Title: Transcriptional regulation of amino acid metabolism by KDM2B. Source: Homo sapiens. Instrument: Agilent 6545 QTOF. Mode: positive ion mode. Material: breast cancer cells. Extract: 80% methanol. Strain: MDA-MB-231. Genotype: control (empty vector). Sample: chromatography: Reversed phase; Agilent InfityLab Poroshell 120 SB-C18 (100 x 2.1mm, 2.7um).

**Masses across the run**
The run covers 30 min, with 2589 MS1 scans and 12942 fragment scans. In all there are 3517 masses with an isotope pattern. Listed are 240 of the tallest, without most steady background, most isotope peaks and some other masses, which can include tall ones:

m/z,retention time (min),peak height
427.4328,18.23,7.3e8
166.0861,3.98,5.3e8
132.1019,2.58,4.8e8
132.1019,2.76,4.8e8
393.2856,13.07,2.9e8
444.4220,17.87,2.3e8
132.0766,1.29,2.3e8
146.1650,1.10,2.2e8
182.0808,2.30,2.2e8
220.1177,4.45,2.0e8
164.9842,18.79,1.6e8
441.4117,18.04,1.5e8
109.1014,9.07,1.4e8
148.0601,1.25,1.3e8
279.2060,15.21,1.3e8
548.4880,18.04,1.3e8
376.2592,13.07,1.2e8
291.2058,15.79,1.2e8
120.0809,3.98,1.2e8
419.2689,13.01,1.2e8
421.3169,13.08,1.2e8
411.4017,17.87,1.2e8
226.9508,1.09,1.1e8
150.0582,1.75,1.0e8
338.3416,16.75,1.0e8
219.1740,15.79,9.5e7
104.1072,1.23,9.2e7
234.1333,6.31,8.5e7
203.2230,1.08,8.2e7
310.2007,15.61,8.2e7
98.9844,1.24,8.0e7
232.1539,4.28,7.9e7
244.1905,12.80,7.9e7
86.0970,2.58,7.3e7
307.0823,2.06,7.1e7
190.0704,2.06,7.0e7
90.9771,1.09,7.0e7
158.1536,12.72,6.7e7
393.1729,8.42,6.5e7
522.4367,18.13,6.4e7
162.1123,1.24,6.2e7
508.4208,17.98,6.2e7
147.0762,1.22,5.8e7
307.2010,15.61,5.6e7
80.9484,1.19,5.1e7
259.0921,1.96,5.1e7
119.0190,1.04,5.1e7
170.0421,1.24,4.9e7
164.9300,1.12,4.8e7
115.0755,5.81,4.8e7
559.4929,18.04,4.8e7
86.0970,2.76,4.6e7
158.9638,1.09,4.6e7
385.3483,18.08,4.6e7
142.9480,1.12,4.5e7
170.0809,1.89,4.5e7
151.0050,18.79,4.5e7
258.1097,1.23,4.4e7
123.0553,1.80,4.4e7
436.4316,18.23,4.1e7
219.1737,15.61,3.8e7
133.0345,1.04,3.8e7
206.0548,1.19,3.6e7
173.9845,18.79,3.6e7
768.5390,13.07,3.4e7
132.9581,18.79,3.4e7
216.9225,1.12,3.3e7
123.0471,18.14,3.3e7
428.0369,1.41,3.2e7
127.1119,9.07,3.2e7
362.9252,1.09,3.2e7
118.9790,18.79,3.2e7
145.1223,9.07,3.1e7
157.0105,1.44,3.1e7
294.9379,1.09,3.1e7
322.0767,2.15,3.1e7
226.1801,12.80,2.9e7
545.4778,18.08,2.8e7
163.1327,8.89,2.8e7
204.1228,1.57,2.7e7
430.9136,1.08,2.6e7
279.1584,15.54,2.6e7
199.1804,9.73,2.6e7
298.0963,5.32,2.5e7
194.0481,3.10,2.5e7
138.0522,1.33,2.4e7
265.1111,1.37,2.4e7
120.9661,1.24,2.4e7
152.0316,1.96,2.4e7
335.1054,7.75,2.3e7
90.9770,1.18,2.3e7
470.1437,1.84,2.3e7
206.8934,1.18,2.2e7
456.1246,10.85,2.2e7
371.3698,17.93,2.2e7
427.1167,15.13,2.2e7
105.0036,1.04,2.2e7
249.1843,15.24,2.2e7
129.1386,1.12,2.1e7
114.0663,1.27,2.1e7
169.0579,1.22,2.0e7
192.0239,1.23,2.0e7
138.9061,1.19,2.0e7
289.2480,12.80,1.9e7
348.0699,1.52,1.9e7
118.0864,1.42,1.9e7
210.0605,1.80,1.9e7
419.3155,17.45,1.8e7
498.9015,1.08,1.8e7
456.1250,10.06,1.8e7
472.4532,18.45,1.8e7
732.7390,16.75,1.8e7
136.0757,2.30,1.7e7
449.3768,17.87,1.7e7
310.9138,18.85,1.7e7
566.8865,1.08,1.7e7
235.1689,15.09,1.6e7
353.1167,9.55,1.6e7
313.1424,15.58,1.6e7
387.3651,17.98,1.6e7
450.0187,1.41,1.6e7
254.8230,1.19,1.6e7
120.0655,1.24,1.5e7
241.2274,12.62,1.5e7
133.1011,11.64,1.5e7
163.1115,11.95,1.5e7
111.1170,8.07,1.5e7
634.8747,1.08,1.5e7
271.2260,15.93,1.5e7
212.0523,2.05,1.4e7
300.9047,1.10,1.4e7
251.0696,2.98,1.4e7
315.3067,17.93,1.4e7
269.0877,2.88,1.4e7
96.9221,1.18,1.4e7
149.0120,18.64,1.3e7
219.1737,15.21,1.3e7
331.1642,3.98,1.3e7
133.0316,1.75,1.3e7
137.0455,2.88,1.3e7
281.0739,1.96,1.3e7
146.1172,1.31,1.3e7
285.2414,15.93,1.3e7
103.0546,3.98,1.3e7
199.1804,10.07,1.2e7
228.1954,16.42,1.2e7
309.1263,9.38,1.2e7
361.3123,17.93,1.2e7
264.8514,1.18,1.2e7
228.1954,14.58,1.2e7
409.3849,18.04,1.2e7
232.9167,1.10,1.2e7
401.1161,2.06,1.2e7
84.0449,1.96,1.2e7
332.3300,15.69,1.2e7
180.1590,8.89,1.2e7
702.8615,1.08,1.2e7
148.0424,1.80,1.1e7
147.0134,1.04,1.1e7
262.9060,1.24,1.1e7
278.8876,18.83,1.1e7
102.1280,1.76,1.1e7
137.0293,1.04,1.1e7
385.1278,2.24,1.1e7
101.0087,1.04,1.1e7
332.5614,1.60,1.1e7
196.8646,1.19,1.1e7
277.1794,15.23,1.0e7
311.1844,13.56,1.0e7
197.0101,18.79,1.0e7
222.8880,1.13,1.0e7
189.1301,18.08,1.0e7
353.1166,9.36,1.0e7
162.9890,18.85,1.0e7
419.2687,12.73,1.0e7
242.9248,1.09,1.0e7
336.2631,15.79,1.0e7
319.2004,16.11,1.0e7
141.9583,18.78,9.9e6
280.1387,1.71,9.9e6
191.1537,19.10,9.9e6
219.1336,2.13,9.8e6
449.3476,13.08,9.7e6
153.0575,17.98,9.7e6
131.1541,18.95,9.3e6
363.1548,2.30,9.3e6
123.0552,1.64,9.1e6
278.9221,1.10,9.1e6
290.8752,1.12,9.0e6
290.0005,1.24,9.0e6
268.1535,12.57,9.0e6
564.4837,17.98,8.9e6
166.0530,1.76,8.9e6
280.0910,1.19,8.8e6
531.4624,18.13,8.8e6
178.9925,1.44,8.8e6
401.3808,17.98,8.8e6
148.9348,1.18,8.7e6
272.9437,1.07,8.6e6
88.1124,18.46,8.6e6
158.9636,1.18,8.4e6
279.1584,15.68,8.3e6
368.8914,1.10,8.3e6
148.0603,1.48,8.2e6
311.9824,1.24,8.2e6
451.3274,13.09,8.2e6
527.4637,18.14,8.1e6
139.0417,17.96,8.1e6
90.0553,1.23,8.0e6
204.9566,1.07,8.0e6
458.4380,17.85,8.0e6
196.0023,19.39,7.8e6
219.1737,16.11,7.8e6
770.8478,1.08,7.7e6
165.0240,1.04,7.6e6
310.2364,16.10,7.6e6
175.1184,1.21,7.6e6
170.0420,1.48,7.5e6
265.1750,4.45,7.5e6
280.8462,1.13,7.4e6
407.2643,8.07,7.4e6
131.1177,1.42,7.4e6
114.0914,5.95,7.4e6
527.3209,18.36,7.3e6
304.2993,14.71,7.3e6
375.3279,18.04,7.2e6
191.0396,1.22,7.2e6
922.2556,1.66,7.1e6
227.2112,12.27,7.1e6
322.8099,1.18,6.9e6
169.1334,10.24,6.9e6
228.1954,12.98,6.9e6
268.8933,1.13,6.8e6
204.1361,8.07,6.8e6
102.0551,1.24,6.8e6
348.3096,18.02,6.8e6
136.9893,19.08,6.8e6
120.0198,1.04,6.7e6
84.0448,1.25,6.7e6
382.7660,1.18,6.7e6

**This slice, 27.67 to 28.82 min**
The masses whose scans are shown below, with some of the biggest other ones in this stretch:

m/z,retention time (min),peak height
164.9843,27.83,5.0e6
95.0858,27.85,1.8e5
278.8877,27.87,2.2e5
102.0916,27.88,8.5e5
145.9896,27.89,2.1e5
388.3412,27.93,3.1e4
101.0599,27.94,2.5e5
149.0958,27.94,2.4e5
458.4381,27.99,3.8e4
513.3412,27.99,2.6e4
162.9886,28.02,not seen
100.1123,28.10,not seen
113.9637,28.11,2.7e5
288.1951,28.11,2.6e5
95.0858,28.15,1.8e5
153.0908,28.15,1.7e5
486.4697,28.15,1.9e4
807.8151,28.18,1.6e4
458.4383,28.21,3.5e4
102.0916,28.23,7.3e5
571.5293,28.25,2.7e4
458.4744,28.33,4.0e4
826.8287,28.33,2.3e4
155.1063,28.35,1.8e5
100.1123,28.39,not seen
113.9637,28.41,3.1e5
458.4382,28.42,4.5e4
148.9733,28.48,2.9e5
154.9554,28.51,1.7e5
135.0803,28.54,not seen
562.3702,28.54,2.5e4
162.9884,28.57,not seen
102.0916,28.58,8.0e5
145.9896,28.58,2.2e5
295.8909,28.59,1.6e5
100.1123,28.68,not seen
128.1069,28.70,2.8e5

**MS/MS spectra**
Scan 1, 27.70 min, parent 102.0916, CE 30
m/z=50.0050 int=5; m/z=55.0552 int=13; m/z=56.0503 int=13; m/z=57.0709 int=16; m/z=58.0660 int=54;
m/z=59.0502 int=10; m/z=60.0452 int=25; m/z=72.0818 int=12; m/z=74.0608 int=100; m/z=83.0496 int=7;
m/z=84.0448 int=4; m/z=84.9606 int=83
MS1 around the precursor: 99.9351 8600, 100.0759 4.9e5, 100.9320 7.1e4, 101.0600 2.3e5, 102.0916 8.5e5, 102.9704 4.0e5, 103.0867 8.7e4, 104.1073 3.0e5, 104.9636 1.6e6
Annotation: The ion is C5H12NO+. Confidence 0.99.
Assigned peaks: 74.0608 C3H8NO+ | 72.0818 C4H10N+ | 60.0452 C2H6NO+ | 59.0502 C3H7O+ | 58.0660 C3H8N+ | 57.0709 C4H9+ | 56.0503 C3H6N+ | 55.0552 C4H7+

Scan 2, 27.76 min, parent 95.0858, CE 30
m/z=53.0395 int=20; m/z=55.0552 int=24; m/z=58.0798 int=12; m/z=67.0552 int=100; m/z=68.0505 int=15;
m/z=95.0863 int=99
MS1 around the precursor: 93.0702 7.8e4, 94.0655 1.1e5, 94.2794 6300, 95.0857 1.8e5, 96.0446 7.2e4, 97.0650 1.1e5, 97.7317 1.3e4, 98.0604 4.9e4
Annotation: The ion is C7H11+. Confidence 0.99.
Assigned peaks: 95.0863 C7H11+ precursor | 67.0552 C5H7+ | 55.0552 C4H7+ | 53.0395 C4H5+

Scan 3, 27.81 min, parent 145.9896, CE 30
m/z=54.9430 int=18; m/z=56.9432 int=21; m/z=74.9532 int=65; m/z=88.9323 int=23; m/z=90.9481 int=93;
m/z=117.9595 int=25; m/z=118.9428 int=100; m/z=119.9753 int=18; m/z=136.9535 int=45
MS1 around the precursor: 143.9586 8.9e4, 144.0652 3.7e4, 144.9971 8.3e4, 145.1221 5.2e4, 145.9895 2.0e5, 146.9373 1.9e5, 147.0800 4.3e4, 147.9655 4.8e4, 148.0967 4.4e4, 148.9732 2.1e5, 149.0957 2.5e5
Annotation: Reads as inorganic or metal-containing ion. Confidence 0.80.

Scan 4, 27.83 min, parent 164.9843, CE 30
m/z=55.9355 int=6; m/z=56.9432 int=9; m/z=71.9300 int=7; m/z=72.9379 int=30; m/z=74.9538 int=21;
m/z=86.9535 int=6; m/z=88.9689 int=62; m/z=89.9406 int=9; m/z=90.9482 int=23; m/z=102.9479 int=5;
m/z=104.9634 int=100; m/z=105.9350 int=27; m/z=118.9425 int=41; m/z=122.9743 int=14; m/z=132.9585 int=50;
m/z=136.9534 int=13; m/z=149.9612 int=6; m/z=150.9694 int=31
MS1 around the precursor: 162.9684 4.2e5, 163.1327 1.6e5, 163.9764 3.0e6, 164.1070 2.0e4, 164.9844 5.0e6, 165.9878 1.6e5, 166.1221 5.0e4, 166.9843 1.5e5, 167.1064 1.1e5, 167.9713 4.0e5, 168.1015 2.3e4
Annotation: Reads as inorganic or metal-containing ion. Confidence 0.80.

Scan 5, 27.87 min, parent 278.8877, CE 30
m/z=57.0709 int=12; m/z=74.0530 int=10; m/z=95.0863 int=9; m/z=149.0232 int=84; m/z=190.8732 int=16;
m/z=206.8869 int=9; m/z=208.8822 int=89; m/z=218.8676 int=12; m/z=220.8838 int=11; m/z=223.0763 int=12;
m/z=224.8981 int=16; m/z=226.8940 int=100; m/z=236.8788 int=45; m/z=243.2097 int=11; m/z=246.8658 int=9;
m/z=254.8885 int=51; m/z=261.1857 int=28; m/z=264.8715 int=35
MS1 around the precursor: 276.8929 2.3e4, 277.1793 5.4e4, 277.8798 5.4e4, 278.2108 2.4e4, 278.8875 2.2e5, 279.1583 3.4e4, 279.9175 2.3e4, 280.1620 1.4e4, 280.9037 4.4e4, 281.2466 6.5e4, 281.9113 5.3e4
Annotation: Reads as inorganic or metal-containing ion. Confidence 0.80.

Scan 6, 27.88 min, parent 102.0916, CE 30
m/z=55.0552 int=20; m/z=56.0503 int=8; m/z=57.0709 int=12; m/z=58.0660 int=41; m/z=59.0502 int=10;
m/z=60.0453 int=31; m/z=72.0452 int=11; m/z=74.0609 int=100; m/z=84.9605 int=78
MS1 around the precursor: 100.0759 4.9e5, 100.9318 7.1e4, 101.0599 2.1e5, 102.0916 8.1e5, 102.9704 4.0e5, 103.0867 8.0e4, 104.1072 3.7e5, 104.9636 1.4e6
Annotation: The ion is C5H12NO+. Confidence 0.99.
Assigned peaks: 74.0609 C3H8NO+ | 72.0452 C3H6NO+ | 60.0453 C2H6NO+ | 59.0502 C3H7O+ | 58.0660 C3H8N+ | 57.0709 C4H9+ | 56.0503 C3H6N+ | 55.0552 C4H7+

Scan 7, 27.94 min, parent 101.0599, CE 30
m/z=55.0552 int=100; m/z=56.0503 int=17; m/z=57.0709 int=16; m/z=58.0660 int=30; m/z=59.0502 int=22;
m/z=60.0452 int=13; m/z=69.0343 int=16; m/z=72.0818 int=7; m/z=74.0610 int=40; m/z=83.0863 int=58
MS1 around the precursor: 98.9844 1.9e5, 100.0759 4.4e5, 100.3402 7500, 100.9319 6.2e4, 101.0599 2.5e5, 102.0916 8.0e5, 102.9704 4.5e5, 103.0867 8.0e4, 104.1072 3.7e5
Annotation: C5H9O2+; most likely C5H8O2 as [M+H]+. No structure assigned.

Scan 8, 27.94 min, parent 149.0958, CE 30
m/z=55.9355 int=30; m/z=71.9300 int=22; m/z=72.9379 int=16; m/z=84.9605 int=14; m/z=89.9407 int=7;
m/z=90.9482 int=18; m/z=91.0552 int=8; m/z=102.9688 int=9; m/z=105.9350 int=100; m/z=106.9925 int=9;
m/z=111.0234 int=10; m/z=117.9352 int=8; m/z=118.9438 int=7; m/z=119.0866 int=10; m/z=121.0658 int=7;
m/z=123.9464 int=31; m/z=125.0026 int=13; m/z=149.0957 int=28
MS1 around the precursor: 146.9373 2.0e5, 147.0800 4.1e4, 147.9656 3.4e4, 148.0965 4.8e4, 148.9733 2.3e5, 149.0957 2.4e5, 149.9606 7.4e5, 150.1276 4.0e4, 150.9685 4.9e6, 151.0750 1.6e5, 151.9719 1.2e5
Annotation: Ion formula probably C10H13O+. Much of the strong signal is not assigned to this ion.

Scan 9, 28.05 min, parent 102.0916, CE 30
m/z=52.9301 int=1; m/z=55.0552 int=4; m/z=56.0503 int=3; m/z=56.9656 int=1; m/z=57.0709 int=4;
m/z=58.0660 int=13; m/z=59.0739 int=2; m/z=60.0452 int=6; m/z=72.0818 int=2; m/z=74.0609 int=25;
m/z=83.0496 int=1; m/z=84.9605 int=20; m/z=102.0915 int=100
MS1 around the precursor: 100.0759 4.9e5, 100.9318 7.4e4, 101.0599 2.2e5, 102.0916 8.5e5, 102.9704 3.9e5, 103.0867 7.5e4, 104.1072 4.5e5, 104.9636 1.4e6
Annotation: The ion is C5H12NO+. Confidence 0.99.
Assigned peaks: 102.0915 C5H12NO+ precursor | 74.0609 C3H8NO+ | 72.0818 C4H10N+ | 60.0452 C2H6NO+ | 58.0660 C3H8N+ | 57.0709 C4H9+ | 56.0503 C3H6N+ | 55.0552 C4H7+

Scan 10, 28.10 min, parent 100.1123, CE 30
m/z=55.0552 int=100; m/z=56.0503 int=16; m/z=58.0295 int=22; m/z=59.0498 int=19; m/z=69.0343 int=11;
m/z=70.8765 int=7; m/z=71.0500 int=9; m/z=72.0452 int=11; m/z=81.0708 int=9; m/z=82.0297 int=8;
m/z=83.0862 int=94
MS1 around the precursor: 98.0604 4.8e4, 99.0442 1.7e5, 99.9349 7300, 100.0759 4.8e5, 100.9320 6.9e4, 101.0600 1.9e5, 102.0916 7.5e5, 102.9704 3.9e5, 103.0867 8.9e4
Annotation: C6H14N+; most likely C6H13N as [M+H]+. No structure assigned. Confidence 0.96.
Assigned peaks: 83.0862 C6H11+ | 56.0503 C3H6N+ | 55.0552 C4H7+
Possible structures for C6H13N [M+H]+ (probability): Cyclohexylamine, NC1CCCCC1 0.43 | none of these 0.57

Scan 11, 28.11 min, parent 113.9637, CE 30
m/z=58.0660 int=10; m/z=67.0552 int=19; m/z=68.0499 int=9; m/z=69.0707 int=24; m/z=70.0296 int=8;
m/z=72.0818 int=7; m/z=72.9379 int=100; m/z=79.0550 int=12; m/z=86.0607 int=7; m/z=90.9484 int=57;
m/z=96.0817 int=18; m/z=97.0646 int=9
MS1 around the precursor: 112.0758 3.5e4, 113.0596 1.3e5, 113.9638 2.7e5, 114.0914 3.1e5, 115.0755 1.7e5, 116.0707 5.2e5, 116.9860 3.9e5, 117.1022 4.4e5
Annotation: Probably not a sample metabolite as such: iron adduct ion, FeC2H4NO+. Confidence 0.97. The spectrum may be mixed.

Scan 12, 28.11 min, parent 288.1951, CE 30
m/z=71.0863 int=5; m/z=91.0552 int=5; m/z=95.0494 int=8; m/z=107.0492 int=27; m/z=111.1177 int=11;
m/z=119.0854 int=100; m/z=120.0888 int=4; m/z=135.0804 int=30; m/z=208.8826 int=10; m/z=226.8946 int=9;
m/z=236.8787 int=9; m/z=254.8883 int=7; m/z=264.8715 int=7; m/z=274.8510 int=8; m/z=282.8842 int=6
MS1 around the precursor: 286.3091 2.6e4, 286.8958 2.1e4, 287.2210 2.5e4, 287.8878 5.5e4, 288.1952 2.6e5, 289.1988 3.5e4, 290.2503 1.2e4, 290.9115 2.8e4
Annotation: C18H26NO2+; most likely C18H22O2 as [M+NH4]+. No structure assigned. Confidence 0.94. Class: Benzene and substituted derivatives.
Assigned peaks: 135.0804 C9H11O+ | 119.0854 C9H11+ | 111.1177 C8H15+ | 107.0492 C7H7O+ | 95.0494 C6H7O+ | 91.0552 C7H7+ | 71.0863 C5H11+
Possible structures for C18H22O2 [M+NH4]+ (probability): Dicumyl peroxide, CC(C)(OOC(C)(C)c1ccccc1)c1ccccc1 0.10 | none of these 0.90

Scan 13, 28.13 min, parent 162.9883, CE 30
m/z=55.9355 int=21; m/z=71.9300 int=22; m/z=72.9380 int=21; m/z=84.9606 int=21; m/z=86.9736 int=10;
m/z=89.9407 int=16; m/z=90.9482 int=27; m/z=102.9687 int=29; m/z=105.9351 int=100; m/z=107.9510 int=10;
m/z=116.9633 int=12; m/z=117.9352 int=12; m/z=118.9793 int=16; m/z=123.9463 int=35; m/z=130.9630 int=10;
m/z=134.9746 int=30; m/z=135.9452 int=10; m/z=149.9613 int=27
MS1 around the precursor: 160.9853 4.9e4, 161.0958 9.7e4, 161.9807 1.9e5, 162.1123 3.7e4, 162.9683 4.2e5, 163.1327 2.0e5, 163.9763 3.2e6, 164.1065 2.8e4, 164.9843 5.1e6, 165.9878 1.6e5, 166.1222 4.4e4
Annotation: Reads as inorganic or metal-containing ion. Confidence 0.80.

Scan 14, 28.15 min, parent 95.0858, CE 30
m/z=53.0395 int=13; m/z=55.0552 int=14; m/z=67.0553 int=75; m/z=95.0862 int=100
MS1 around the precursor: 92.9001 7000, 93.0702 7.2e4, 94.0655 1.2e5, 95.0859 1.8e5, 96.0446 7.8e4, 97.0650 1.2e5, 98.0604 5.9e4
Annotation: The ion is C7H11+. Confidence 1.00.
Assigned peaks: 95.0862 C7H11+ precursor | 67.0553 C5H7+ | 55.0552 C4H7+ | 53.0395 C4H5+

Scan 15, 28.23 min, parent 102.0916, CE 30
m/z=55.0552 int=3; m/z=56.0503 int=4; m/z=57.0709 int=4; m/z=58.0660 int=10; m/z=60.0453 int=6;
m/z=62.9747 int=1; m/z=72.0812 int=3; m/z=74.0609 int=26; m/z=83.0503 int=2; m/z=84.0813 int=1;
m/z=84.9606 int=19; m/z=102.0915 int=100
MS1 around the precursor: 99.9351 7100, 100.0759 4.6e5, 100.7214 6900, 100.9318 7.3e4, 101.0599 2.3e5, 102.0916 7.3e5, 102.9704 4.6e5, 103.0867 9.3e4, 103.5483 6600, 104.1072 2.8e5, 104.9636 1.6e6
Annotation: The ion is C5H12NO+. Confidence 0.99.
Assigned peaks: 102.0915 C5H12NO+ precursor | 84.0813 C5H10N+ | 74.0609 C3H8NO+ | 72.0812 C4H10N+ | 60.0453 C2H6NO+ | 58.0660 C3H8N+ | 57.0709 C4H9+ | 56.0503 C3H6N+ | 55.0552 C4H7+

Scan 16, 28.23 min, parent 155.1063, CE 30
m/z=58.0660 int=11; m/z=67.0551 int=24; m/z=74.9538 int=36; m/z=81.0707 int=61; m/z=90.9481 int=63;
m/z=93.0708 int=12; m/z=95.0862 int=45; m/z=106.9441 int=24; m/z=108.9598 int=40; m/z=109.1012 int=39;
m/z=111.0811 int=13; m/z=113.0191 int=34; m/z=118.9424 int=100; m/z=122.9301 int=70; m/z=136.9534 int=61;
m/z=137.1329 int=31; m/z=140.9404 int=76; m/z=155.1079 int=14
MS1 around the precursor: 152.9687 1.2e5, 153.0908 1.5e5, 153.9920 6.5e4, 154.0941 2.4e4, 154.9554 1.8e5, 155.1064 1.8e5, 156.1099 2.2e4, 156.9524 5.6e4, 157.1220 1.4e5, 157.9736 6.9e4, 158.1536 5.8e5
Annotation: C9H15O2+; most likely C9H14O2 as [M+H]+. No structure assigned. Much of the strong signal is not assigned to this ion.

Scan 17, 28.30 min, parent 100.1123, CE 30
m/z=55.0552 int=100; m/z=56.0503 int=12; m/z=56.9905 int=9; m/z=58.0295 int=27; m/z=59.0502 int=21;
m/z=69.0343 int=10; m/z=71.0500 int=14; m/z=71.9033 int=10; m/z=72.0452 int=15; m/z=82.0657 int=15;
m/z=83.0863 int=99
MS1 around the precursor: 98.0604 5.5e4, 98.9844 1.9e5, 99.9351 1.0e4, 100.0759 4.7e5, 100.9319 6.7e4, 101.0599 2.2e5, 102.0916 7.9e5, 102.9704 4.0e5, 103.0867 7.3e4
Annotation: C6H14N+; most likely C6H13N as [M+H]+. No structure assigned. Confidence 0.95.
Assigned peaks: 83.0863 C6H11+ | 56.0503 C3H6N+ | 55.0552 C4H7+
Possible structures for C6H13N [M+H]+ (probability): Cyclohexylamine, NC1CCCCC1 0.43 | none of these 0.57

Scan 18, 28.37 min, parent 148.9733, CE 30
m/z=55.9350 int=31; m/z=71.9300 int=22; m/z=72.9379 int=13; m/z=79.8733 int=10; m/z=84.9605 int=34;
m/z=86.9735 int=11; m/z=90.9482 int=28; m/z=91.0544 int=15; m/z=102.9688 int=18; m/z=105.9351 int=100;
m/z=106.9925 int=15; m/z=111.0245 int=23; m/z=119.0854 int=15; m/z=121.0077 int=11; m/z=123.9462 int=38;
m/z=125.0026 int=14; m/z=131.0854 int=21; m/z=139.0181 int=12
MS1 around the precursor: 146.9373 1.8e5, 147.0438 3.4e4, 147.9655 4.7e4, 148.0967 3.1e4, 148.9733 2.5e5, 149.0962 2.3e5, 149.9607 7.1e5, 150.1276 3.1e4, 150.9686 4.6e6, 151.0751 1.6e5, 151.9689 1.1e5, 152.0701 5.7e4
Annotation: Reads as inorganic or metal-containing ion. Confidence 0.80.

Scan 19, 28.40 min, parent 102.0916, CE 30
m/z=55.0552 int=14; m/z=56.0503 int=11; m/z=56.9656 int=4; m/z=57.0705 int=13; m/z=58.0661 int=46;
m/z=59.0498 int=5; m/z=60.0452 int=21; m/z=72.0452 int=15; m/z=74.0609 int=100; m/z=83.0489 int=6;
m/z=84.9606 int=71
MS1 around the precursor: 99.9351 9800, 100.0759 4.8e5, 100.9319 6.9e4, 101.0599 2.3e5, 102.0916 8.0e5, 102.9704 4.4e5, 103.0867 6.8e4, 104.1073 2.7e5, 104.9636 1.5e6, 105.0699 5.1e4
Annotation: The ion is C5H12NO+. Confidence 0.99.
Assigned peaks: 74.0609 C3H8NO+ | 72.0452 C3H6NO+ | 60.0452 C2H6NO+ | 59.0498 C3H7O+ | 58.0661 C3H8N+ | 57.0705 C4H9+ | 56.0503 C3H6N+ | 55.0552 C4H7+

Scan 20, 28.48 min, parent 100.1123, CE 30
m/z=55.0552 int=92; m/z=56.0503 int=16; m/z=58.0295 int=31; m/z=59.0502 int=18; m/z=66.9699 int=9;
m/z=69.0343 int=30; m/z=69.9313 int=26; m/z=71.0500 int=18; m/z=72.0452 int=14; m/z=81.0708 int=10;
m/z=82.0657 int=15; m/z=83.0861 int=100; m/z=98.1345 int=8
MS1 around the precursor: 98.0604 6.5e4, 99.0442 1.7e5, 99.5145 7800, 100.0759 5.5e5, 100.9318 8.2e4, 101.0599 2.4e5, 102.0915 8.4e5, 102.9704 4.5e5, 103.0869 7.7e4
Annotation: C6H14N+; most likely C6H13N as [M+H]+. No structure assigned. Confidence 0.93.
Assigned peaks: 83.0861 C6H11+ | 56.0503 C3H6N+ | 55.0552 C4H7+
Possible structures for C6H13N [M+H]+ (probability): Cyclohexylamine, NC1CCCCC1 0.42 | none of these 0.58

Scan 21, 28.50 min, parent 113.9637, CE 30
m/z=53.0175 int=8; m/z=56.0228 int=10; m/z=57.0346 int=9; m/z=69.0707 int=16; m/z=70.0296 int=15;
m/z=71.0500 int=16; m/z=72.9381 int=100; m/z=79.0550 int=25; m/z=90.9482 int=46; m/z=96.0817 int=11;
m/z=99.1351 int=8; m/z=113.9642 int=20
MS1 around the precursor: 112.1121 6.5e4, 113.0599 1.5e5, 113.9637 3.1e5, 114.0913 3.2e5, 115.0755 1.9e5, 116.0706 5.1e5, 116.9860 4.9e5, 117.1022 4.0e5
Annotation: Probably not a sample metabolite as such: iron adduct ion, FeC2H4NO+. Confidence 0.97. The spectrum may be mixed.

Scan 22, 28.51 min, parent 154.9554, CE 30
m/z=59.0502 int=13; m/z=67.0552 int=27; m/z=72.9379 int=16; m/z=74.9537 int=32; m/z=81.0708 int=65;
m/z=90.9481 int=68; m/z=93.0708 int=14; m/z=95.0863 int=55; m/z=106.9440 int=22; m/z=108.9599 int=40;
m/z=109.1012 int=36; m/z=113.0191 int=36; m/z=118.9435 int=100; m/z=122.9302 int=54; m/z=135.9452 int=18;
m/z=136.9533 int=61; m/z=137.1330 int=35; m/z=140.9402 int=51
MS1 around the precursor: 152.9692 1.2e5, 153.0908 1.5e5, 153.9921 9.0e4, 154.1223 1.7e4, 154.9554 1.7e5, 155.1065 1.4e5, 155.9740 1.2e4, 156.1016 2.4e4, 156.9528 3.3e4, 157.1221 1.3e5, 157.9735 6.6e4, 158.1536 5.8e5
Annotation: Losses from the precursor: CH4O to 122.9302. No formula scored well. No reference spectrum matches.

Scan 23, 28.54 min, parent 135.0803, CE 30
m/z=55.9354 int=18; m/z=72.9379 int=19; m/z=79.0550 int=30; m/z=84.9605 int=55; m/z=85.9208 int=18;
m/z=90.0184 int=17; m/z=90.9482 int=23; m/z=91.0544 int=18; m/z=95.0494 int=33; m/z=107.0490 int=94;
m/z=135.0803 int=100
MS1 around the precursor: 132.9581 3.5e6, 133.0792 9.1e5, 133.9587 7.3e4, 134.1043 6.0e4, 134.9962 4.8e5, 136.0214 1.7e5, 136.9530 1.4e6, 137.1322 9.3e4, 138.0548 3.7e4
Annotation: The ion is C9H11O+. Confidence 1.00.
Assigned peaks: 135.0803 C9H11O+ precursor | 107.0490 C7H7O+ | 95.0494 C6H7O+ | 91.0544 C7H7+ | 79.0550 C6H7+

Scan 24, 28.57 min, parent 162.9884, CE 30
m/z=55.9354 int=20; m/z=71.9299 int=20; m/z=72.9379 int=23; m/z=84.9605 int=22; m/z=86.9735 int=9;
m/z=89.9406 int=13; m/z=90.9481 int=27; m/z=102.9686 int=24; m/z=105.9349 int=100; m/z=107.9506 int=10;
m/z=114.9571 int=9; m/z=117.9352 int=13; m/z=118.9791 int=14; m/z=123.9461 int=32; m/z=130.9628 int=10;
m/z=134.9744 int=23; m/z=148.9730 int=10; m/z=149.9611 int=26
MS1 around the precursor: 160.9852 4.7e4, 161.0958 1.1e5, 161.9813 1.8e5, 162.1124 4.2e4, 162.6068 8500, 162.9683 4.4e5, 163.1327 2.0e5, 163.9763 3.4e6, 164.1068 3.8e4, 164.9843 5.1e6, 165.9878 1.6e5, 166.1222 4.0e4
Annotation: Reads as inorganic or metal-containing ion. Confidence 0.80.

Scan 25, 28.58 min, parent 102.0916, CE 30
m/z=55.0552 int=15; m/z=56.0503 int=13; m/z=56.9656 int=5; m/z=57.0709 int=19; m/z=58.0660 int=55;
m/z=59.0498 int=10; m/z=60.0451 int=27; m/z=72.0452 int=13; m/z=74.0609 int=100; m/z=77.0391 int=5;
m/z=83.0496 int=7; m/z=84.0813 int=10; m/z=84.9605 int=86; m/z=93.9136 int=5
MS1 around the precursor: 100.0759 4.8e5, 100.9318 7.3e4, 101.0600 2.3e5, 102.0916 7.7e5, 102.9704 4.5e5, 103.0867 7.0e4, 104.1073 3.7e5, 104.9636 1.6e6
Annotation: The ion is C5H12NO+. Confidence 0.99.
Assigned peaks: 84.0813 C5H10N+ | 74.0609 C3H8NO+ | 72.0452 C3H6NO+ | 60.0451 C2H6NO+ | 59.0498 C3H7O+ | 58.0660 C3H8N+ | 57.0709 C4H9+ | 56.0503 C3H6N+ | 55.0552 C4H7+

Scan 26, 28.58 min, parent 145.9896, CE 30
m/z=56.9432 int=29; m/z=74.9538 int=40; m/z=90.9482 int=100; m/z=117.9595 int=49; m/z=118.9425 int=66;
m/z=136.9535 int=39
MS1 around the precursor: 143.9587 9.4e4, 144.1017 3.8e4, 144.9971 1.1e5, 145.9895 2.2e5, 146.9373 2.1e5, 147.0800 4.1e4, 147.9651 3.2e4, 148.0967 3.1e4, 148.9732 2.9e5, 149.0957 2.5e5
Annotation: Reads as inorganic or metal-containing ion. Confidence 0.80.

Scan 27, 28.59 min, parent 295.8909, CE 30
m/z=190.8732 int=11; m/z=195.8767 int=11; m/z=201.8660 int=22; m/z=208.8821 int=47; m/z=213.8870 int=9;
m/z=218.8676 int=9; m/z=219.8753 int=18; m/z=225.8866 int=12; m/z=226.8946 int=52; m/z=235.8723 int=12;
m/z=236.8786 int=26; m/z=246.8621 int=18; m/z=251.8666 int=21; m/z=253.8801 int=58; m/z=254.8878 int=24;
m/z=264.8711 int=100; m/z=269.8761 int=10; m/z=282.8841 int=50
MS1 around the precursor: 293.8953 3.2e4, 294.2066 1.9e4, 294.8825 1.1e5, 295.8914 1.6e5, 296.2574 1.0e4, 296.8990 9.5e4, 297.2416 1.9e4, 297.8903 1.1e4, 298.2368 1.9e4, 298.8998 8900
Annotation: Reads as inorganic or metal-containing ion. Confidence 0.80.

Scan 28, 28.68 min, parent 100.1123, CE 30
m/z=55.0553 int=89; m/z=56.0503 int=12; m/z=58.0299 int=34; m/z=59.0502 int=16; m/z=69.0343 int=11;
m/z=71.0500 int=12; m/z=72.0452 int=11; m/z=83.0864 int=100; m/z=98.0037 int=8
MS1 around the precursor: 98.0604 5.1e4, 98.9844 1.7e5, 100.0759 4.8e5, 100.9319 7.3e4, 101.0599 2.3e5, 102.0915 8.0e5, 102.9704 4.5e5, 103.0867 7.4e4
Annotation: C6H14N+; most likely C6H13N as [M+H]+. No structure assigned. Confidence 0.96.
Assigned peaks: 83.0864 C6H11+ | 56.0503 C3H6N+ | 55.0553 C4H7+
Possible structures for C6H13N [M+H]+ (probability): Cyclohexylamine, NC1CCCCC1 0.43 | none of these 0.57

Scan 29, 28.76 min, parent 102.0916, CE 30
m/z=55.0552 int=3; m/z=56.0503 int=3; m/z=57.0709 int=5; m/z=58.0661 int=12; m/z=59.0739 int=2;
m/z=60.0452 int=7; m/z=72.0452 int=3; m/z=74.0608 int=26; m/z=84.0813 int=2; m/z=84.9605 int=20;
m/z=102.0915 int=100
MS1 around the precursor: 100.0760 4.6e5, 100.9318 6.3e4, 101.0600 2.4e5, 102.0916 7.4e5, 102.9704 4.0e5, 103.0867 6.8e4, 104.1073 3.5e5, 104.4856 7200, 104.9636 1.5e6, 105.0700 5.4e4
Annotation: The ion is C5H12NO+. Confidence 0.99.
Assigned peaks: 102.0915 C5H12NO+ precursor | 84.0813 C5H10N+ | 74.0608 C3H8NO+ | 72.0452 C3H6NO+ | 60.0452 C2H6NO+ | 58.0661 C3H8N+ | 57.0709 C4H9+ | 56.0503 C3H6N+ | 55.0552 C4H7+

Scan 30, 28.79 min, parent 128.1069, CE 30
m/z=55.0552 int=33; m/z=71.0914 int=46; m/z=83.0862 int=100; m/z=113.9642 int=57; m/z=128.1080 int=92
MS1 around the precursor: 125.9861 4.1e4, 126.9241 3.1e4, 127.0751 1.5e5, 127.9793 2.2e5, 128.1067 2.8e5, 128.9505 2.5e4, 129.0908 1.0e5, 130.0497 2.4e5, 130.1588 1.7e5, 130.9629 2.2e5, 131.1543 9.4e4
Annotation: The ion is C7H14NO+. Confidence 1.00.
Assigned peaks: 128.1080 C7H14NO+ precursor | 83.0862 C6H11+ | 55.0552 C4H7+

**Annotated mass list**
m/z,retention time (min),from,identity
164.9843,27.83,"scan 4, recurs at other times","probably an inorganic or metal-containing ion (perhaps background, or a peak's tail)"
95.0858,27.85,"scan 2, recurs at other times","C7H11+ (perhaps background, or a peak's tail)"
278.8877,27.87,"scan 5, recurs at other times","probably an inorganic or metal-containing ion (perhaps background, or a peak's tail)"
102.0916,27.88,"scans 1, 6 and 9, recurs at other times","C5H12NO+ (perhaps background, or a peak's tail)"
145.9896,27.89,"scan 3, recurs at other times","probably an inorganic or metal-containing ion (perhaps background, or a peak's tail)"
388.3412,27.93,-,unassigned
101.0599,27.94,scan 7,probably C5H8O2 [M+H]+
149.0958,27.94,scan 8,tentatively C10H13O+ (the spectrum may be mixed)
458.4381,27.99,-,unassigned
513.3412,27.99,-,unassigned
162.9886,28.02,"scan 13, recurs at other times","probably an inorganic or metal-containing ion (not in the survey scan, so doubtful) (perhaps background, or a peak's tail)"
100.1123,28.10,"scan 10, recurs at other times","probably C6H13N [M+H]+ (not in the survey scan, so doubtful) (perhaps background, or a peak's tail)"
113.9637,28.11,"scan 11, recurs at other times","probably an iron adduct ion (perhaps background, or a peak's tail)"
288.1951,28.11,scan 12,probably C18H22O2 [M+NH4]+
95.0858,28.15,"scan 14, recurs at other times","C7H11+ (perhaps background, or a peak's tail)"
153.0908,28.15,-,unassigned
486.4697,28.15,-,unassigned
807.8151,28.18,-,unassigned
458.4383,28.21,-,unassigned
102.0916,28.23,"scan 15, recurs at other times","C5H12NO+ (perhaps background, or a peak's tail)"
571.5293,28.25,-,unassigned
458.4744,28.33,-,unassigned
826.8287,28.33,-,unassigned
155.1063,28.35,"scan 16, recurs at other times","probably C9H14O2 [M+H]+ (the spectrum may be mixed) (perhaps background, or a peak's tail)"
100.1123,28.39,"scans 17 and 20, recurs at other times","probably C6H13N [M+H]+ (not in the survey scan, so doubtful) (perhaps background, or a peak's tail)"
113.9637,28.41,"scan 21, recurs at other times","probably an iron adduct ion (perhaps background, or a peak's tail)"
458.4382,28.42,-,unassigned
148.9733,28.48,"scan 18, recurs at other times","probably an inorganic or metal-containing ion (perhaps background, or a peak's tail)"
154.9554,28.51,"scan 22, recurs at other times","unassigned (perhaps background, or a peak's tail)"
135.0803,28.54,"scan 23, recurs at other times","C9H11O+ (not in the survey scan, so doubtful) (perhaps background, or a peak's tail)"
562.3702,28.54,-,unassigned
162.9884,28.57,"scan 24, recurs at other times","probably an inorganic or metal-containing ion (not in the survey scan, so doubtful) (perhaps background, or a peak's tail)"
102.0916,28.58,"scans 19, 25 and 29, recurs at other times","C5H12NO+ (perhaps background, or a peak's tail)"
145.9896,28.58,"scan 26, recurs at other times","probably an inorganic or metal-containing ion (perhaps background, or a peak's tail)"
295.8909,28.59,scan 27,probably an inorganic or metal-containing ion
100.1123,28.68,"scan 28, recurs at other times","probably C6H13N [M+H]+ (not in the survey scan, so doubtful) (perhaps background, or a peak's tail)"
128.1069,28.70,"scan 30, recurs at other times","C7H14NO+ (perhaps background, or a peak's tail)"